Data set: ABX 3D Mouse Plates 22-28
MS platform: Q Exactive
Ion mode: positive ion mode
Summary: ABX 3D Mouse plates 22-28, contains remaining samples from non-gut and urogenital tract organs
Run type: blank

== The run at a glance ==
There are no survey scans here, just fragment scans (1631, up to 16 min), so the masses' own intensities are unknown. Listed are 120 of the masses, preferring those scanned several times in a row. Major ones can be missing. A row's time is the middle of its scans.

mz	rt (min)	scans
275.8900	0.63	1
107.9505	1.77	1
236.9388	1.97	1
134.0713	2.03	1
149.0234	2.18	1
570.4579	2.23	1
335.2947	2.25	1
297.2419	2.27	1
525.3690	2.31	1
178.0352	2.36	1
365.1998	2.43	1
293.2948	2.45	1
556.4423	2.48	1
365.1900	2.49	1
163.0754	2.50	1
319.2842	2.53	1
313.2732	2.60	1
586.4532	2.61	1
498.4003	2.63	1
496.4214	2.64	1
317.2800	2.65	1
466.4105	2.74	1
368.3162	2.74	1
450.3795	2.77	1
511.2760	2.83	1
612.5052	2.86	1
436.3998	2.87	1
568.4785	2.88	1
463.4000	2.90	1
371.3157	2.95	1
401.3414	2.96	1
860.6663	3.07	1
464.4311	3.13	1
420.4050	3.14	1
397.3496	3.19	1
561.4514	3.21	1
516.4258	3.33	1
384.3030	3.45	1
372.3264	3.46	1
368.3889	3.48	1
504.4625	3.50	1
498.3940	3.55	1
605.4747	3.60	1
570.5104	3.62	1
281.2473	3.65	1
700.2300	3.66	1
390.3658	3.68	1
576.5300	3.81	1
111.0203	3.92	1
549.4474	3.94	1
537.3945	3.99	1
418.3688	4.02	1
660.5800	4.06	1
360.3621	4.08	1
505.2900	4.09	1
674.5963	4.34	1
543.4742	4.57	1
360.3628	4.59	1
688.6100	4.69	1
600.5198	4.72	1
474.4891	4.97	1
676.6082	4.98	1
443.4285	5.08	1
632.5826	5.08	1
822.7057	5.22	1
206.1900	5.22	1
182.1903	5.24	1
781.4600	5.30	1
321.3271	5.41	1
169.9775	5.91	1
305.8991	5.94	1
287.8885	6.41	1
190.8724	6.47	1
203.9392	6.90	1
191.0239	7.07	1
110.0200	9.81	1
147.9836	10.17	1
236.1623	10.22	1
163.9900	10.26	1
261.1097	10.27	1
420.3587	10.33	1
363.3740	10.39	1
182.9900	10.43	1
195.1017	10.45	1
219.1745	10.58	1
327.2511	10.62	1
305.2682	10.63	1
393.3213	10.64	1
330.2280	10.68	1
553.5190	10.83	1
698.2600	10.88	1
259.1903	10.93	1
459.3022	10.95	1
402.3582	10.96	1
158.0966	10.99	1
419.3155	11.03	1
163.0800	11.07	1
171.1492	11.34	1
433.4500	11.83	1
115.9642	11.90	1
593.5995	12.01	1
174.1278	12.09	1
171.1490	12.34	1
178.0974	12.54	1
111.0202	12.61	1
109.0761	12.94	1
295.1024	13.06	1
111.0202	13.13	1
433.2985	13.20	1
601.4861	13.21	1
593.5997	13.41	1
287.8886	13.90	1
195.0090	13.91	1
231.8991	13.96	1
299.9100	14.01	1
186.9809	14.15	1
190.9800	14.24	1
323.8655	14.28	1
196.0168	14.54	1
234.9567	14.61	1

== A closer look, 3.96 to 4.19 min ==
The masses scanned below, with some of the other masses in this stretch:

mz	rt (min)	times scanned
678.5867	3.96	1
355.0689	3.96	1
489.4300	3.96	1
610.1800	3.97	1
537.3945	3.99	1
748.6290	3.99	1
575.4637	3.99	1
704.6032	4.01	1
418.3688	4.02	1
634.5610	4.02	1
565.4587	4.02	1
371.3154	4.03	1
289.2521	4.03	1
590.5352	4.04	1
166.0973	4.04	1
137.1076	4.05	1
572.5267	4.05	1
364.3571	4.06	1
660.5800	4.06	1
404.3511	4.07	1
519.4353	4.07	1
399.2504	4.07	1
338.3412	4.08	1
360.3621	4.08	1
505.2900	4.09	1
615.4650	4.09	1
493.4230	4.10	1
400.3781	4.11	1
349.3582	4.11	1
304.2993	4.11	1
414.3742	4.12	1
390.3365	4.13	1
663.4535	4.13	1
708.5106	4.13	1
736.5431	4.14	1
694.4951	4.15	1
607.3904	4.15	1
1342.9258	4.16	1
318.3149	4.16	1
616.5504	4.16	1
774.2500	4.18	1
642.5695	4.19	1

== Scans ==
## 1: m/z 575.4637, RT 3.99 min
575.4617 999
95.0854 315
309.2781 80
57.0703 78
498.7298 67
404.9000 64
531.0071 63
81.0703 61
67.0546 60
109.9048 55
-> Ion formula probably C34H64NaO5+.
Annotated peaks: m/z 57.0703 C4H9+; m/z 67.0546 C5H7+; m/z 81.0703 C6H9+; m/z 95.0854 C7H11+; m/z 575.4617 precursor

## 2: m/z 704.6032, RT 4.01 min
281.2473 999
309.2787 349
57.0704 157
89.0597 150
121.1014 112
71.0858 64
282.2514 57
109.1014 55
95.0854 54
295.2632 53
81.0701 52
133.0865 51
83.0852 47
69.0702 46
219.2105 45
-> Tentative formulas, best first: C40H82NO8+, score 0.88. Assuming C40H82NO8+: fragments: 309.2787 C20H37O2+, 295.2632 C19H35O2+, 281.2473 C18H33O2+, 219.2105 C16H27+, 121.1014 C9H13+, 109.1014 C8H13+, 95.0854 C7H11+, 83.0852 C6H11+, 81.0701 C6H9+, 71.0858 C5H11+, 69.0702 C5H9+, 57.0704 C4H9+. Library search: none.

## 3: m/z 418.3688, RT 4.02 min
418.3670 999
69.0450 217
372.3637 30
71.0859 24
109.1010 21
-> Ion formula probably C27H48NO2+.

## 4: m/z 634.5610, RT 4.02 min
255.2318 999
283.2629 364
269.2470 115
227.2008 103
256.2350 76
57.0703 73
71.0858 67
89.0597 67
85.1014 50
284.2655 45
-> Ion formula probably C36H76NO7+. Estimated probability 0.66.
Annotated peaks: m/z 57.0703 C4H9+; m/z 71.0858 C5H11+; m/z 85.1014 C6H13+; m/z 227.2008 C14H27O2+; m/z 255.2318 C16H31O2+; m/z 269.2470 C17H33O2+; m/z 283.2629 C18H35O2+

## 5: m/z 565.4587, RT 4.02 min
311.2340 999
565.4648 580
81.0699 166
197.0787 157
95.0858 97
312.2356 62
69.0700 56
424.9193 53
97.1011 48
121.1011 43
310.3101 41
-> Small ions: 95.0858 C7H11+, 81.0699 C6H9+, 69.0700 C5H9+. Tentative formulas, best first: C33H61N2O5+, score 0.35. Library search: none.

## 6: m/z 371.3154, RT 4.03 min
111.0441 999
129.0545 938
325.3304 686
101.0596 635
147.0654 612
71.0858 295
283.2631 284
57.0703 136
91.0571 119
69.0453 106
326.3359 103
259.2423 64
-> Likely formula C22H42O4 ([M+H]+, ion C22H43O4+). Estimated probability 0.95. Class: Fatty Acyls.
Annotated peaks: m/z 57.0703 C4H9+; m/z 71.0858 C5H11+; m/z 101.0596 C5H9O2+; m/z 111.0441 C6H7O2+; m/z 129.0545 C6H9O3+; m/z 147.0654 C6H11O4+; m/z 259.2423 C19H31+; m/z 283.2631 C18H35O2+ loss of C4H8O2

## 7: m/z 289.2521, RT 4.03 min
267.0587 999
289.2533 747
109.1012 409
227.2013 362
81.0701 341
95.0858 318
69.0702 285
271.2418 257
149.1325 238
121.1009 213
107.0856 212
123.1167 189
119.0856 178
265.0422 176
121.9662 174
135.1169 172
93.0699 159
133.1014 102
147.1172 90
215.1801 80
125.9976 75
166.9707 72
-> Ion formula C20H33O+; adduct and structure open. Estimated probability 0.99.
Annotated peaks: m/z 69.0702 C5H9+; m/z 81.0701 C6H9+; m/z 93.0699 C7H9+; m/z 95.0858 C7H11+; m/z 107.0856 C8H11+; m/z 109.1012 C8H13+; m/z 119.0856 C9H11+; m/z 121.1009 C9H13+; m/z 123.1167 C9H15+; m/z 133.1014 C10H13+; m/z 135.1169 C10H15+; m/z 147.1172 C11H15+; m/z 149.1325 C11H17+; m/z 215.1801 C16H23+ loss of C4H10O; m/z 271.2418 C20H31+ loss of H2O; m/z 289.2533 precursor

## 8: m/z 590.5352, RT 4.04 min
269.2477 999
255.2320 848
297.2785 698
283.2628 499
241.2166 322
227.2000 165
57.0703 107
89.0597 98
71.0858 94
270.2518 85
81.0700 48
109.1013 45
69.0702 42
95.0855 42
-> Ion formula probably C34H72NO6+. Estimated probability 0.51.
Annotated peaks: m/z 57.0703 C4H9+; m/z 69.0702 C5H9+; m/z 71.0858 C5H11+; m/z 81.0700 C6H9+; m/z 95.0855 C7H11+; m/z 109.1013 C8H13+; m/z 227.2000 C14H27O2+; m/z 241.2166 C15H29O2+; m/z 255.2320 C16H31O2+; m/z 269.2477 C17H33O2+; m/z 283.2628 C18H35O2+; m/z 297.2785 C19H37O2+

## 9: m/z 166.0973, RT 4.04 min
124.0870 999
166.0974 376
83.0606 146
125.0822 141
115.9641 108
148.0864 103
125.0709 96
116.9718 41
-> Likely formula C8H11N3O ([M+H]+, ion C8H12N3O+). Estimated probability 0.88.
Candidates for C8H11N3O [M+H]+, with the chance of each: N-(2,5-dimethylpyrimidin-4-yl)acetamide, CC(=O)Nc1nc(C)ncc1C (in silico) (0.09); CC(=O)Nc1cnc(C)nc1C (in silico) (0.04); CC(=O)Nc1nc(C)cnc1C (in silico) (0.04); not listed (0.83)
Annotated peaks: m/z 83.0606 C4H7N2+ loss of C4H5NO; m/z 124.0870 C6H10N3+ loss of C2H2O; m/z 125.0709 C6H9N2O+ loss of C2H3N; m/z 148.0864 C8H10N3+ loss of H2O; m/z 166.0974 precursor

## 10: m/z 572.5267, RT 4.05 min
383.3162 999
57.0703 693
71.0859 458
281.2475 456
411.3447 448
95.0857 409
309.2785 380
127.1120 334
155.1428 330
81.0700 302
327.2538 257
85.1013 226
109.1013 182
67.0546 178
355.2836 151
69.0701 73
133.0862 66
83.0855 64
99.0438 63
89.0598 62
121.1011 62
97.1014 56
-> Small ions: 133.0862 C6H13O3+, 127.1120 C8H15O+, 121.1011 C9H13+, 109.1013 C8H13+, 97.1014 C7H13+, 95.0857 C7H11+, 89.0598 C4H9O2+, 85.1013 C6H13+, 83.0855 C6H11+, 81.0700 C6H9+, 71.0859 C5H11+, 69.0701 C5H9+, 67.0546 C5H7+, 57.0703 C4H9+. Tentative formulas, best first: C34H70NO5+, score 0.22. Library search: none.

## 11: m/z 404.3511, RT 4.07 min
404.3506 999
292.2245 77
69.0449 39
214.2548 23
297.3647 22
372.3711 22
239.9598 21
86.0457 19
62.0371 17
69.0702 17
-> Small ions: 69.0702 C5H9+, 69.0449 C3H5N2+. Formula: undetermined. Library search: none.

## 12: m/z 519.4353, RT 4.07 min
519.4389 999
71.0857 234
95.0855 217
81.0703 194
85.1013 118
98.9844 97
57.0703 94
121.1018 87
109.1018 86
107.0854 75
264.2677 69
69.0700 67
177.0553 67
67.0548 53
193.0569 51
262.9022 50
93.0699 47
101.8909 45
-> Small ions: 121.1018 C9H13+, 109.1018 C8H13+, 107.0854 C8H11+, 95.0855 C7H11+, 93.0699 C7H9+, 85.1013 C6H13+, 81.0703 C6H9+, 71.0857 C5H11+, 69.0700 C5H9+, 67.0548 C5H7+, 57.0703 C4H9+. Formula: undetermined. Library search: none.

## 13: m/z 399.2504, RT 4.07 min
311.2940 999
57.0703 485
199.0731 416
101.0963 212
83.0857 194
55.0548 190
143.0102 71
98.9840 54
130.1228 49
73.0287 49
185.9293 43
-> Likely Tri(butoxyethyl)phosphate, CCCCOCCOP(=O)(OCCOCCCC)OCCOCCCC (C18H39O7P, [M+H]+). Estimated probability 0.90. Class: Organic phosphoric acids and derivatives.
Candidates for C18H39O7P [M+H]+, with the chance of each: Tri(butoxyethyl)phosphate, CCCCOCCOP(=O)(OCCOCCCC)OCCOCCCC (0.90); not listed (0.10)
Annotated peaks: m/z 55.0548 C4H7+; m/z 57.0703 C4H9+ (*CCCC); m/z 73.0287 C3H5O2+; m/z 83.0857 C6H11+; m/z 98.9840 H4O4P+; m/z 101.0963 C6H13O+ (*CCOCCCC); m/z 143.0102 C2H8O5P+; m/z 199.0731 C6H16O5P+

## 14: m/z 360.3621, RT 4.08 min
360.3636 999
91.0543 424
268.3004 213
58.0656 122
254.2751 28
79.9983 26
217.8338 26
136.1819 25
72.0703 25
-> Cetalkonium, CCCCCCCCCCCCCCCC[N+](C)(C)Cc1ccccc1 or a close isomer (C25H46N, [M]+). Estimated probability 0.96. Class: Benzene and substituted derivatives.
Candidates for C25H46N [M]+, with the chance of each: Cetalkonium, CCCCCCCCCCCCCCCC[N+](C)(C)Cc1ccccc1 (0.48); not listed (0.52)
Annotated peaks: m/z 58.0656 C3H8N+; m/z 91.0543 C7H7+; m/z 268.3004 C18H38N+ loss of C7H8; m/z 360.3636 precursor

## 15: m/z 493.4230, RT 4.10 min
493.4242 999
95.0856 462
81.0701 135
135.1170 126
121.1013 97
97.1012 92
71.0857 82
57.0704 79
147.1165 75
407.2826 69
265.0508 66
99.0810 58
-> Tentative formulas, best first: C31H57O4+, score 0.50; C29H58NaO4+, score 0.12. Assuming C31H57O4+: assigned ions: 147.1165 C11H15+, 135.1170 C10H15+, 121.1013 C9H13+, 99.0810 C6H11O+, 97.1012 C7H13+, 95.0856 C7H11+, 81.0701 C6H9+, 71.0857 C5H11+, 57.0704 C4H9+. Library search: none.

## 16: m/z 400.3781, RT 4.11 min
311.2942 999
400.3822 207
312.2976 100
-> [M]+ of C24H50NO3; a weak lead is 2-hydroxyethyl-dimethyl-(2-octadecanoyloxyethyl)azanium, CCCCCCCCCCCCCCCCCC(=O)OCC[N+](C)(C)CCO or something close to it. Estimated probability 0.51.
Candidates for C24H50NO3 [M]+, with the chance of each: 2-hydroxyethyl-dimethyl-(2-octadecanoyloxyethyl)azanium, CCCCCCCCCCCCCCCCCC(=O)OCC[N+](C)(C)CCO (0.30); not listed (0.70)
Annotated peaks: m/z 311.2942 C20H39O2+ loss of C4H11NO; m/z 400.3822 precursor

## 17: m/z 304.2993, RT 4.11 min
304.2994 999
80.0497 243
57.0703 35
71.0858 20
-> Cetylpyridinium, CCCCCCCCCCCCCCCC[n+]1ccccc1 or a close isomer (C21H38N, [M]+). Estimated probability 0.96.
Candidates for C21H38N [M]+, with the chance of each: Cetylpyridinium, CCCCCCCCCCCCCCCC[n+]1ccccc1 (0.49); not listed (0.51)
Annotated peaks: m/z 57.0703 C4H9+; m/z 71.0858 C5H11+; m/z 80.0497 C5H6N+; m/z 304.2994 precursor

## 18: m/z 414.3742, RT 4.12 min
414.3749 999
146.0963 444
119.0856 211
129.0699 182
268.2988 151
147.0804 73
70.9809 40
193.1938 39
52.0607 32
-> Tentative formulas, best first: C28H48NO+, score 0.69. The first would be C28H47NO as [M+H]+. Assuming C28H48NO+: fragments: 147.0804 C10H11O+, 146.0963 C10H12N+, 129.0699 C10H9+, 119.0856 C9H11+. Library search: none.

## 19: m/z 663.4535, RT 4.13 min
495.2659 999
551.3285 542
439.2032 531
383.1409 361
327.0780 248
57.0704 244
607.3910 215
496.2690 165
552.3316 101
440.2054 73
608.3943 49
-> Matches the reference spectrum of Tris(2,4-di-tert-butylphenyl)phosphate. Formula C42H63O4P, ion [M+H]+, structure CC(C)(C)c1ccc(OP(=O)(Oc2ccc(C(C)(C)C)cc2C(C)(C)C)Oc2ccc(C(C)(C)C)cc2C(C)(C)C)c(C(C)(C)C)c1. A positional isomer or stereoisomer could give the same spectrum. (Organic acids and derivatives > Organic phosphoric acids and derivatives).
Annotated peaks: m/z 327.0780 C18H16O4P+; m/z 383.1409 C22H24O4P+; m/z 439.2032 C26H32O4P+; m/z 495.2659 C30H40O4P+; m/z 551.3285 C34H48O4P+; m/z 607.3910 C38H56O4P+ loss of C4H8

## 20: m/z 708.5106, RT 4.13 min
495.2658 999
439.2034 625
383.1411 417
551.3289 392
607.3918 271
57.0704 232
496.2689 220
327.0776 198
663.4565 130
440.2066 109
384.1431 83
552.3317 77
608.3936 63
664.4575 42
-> Small ions: 57.0704 C4H9+. Tentative formulas, best first: C37H76NO7P2+, score 0.26. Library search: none.

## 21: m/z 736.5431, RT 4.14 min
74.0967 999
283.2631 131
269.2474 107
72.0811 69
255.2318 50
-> Small ions: 74.0967 C4H12N+, 72.0811 C4H10N+. Formula: undetermined. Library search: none.

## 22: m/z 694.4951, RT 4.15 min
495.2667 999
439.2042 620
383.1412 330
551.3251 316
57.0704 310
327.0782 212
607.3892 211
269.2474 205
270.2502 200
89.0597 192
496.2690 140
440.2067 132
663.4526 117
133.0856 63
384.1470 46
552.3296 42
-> Neutral losses: CH5N to 663.4526. Small ions: 89.0597 C4H9O2+, 57.0704 C4H9+. Formula: undetermined. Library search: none.

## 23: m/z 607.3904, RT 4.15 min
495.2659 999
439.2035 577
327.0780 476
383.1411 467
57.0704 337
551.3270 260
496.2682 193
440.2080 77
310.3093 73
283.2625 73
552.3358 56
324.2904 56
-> Likely formula C38H55O4P ([M+H]+, ion C38H56O4P+). Estimated probability 0.96. Class: Organic phosphoric acids and derivatives.
Candidates for C38H55O4P [M+H]+, with the chance of each: CC(C)(C)c1ccc(OP(=O)(Oc2ccc(C(C)(C)C)cc2C(C)(C)C)Oc2ccc(C(C)(C)C)cc2C(C)(C)C)cc1 (in silico) (0.15); (2-tert-butylphenyl) bis(2,4-ditert-butylphenyl) phosphate, CC(C)(C)c1ccc(OP(=O)(Oc2ccccc2C(C)(C)C)Oc2ccc(C(C)(C)C)cc2C(C)(C)C)c(C(C)(C)C)c1 (0.14); not listed (0.71)
Annotated peaks: m/z 57.0704 C4H9+; m/z 327.0780 C18H16O4P+; m/z 383.1411 C22H24O4P+; m/z 439.2035 C26H32O4P+; m/z 495.2659 C30H40O4P+; m/z 551.3270 C34H48O4P+ loss of C4H8

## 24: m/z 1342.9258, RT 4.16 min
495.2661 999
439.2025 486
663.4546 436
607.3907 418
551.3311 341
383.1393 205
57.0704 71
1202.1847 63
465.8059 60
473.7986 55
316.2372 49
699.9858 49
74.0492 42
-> Elutes with scan 19, and together they fit one molecule, C42H63O4P, as [M+H]+ there and [2M+NH4]+ here. Likely Tris(2,4-di-tert-butylphenyl)phosphate, CC(C)(C)c1ccc(OP(=O)(Oc2ccc(C(C)(C)C)cc2C(C)(C)C)Oc2ccc(C(C)(C)C)cc2C(C)(C)C)c(C(C)(C)C)c1 (C42H63O4P, [2M+NH4]+). Estimated probability 0.77. Class: Organic phosphoric acids and derivatives. This ion alone may not settle the call.
Annotated peaks: m/z 57.0704 C4H9+ (*C(C)(C)C)

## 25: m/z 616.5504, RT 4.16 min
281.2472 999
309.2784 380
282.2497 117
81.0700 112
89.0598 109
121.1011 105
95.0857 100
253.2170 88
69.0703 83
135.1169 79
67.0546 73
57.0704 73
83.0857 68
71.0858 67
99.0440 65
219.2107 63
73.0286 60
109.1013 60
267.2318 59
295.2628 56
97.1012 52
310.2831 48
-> Tentative formulas, best first: C36H74NO6+, score 0.86. The first would be C36H70O6 as [M+NH4]+. Assuming C36H74NO6+: fragment formulas: 309.2784 C20H37O2+, 295.2628 C19H35O2+, 281.2472 C18H33O2+, 267.2318 C17H31O2+, 253.2170 C16H29O2+, 219.2107 C16H27+, 135.1169 C10H15+, 121.1011 C9H13+, 109.1013 C8H13+, 99.0440 C5H7O2+, 97.1012 C7H13+, 95.0857 C7H11+, 83.0857 C6H11+, 81.0700 C6H9+, 73.0286 C3H5O2+, 71.0858 C5H11+, 69.0703 C5H9+, 67.0546 C5H7+, 57.0704 C4H9+. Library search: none.

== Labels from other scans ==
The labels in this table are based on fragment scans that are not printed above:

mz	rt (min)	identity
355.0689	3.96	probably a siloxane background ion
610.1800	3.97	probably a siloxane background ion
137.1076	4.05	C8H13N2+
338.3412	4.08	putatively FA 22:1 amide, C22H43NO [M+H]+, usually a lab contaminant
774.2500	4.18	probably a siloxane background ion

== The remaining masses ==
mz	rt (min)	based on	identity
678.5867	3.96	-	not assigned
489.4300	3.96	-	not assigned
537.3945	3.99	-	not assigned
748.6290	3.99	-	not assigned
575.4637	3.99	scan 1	tentatively C34H64NaO5+
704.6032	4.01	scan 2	not assigned
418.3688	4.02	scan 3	tentatively C27H48NO2+
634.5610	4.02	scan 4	tentatively C36H76NO7+
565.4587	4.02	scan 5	not assigned
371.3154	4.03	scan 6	probably C22H42O4 [M+H]+
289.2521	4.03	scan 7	C20H33O+
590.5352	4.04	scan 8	tentatively C34H72NO6+
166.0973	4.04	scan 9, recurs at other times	probably C8H11N3O [M+H]+ (perhaps background, or a peak's tail)
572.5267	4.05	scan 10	not assigned
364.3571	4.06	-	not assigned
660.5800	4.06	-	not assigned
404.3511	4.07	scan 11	not assigned
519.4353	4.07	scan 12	not assigned
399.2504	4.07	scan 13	likely Tri(butoxyethyl)phosphate, C18H39O7P [M+H]+, usually a lab contaminant
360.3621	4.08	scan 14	Cetalkonium or an isomer, C25H46N [M]+, usually a lab contaminant
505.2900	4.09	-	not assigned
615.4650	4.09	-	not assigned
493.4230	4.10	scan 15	not assigned
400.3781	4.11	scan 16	tentatively 2-hydroxyethyl-dimethyl-(2-octadecanoyloxyethyl)azanium or an isomer, C24H50NO3 [M]+, usually a lab contaminant
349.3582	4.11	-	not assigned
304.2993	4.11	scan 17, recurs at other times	Cetylpyridinium or an isomer, C21H38N [M]+, usually a lab contaminant (perhaps background, or a peak's tail)
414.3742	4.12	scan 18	not assigned
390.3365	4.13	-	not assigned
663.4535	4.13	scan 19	putatively Tris(2,4-di-tert-butylphenyl)phosphate, C42H63O4P [M+H]+, usually a lab contaminant
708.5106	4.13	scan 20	not assigned
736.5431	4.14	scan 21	not assigned
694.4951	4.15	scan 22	not assigned
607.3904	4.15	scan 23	probably C38H55O4P [M+H]+
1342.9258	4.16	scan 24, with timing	probably [2M+NH4]+ of the molecule that gives 663.4535 (putatively Tris(2,4-di-tert-butylphenyl)phosphate), usually a lab contaminant
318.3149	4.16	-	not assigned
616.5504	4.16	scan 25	not assigned
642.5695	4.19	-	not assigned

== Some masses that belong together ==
- At 4.13 min, 2 masses probably come from one molecule, putatively Tris(2,4-di-tert-butylphenyl)phosphate (C42H63O4P), usually a lab contaminant: 663.4535 [M+H]+ and 1342.9258 [2M+NH4]+.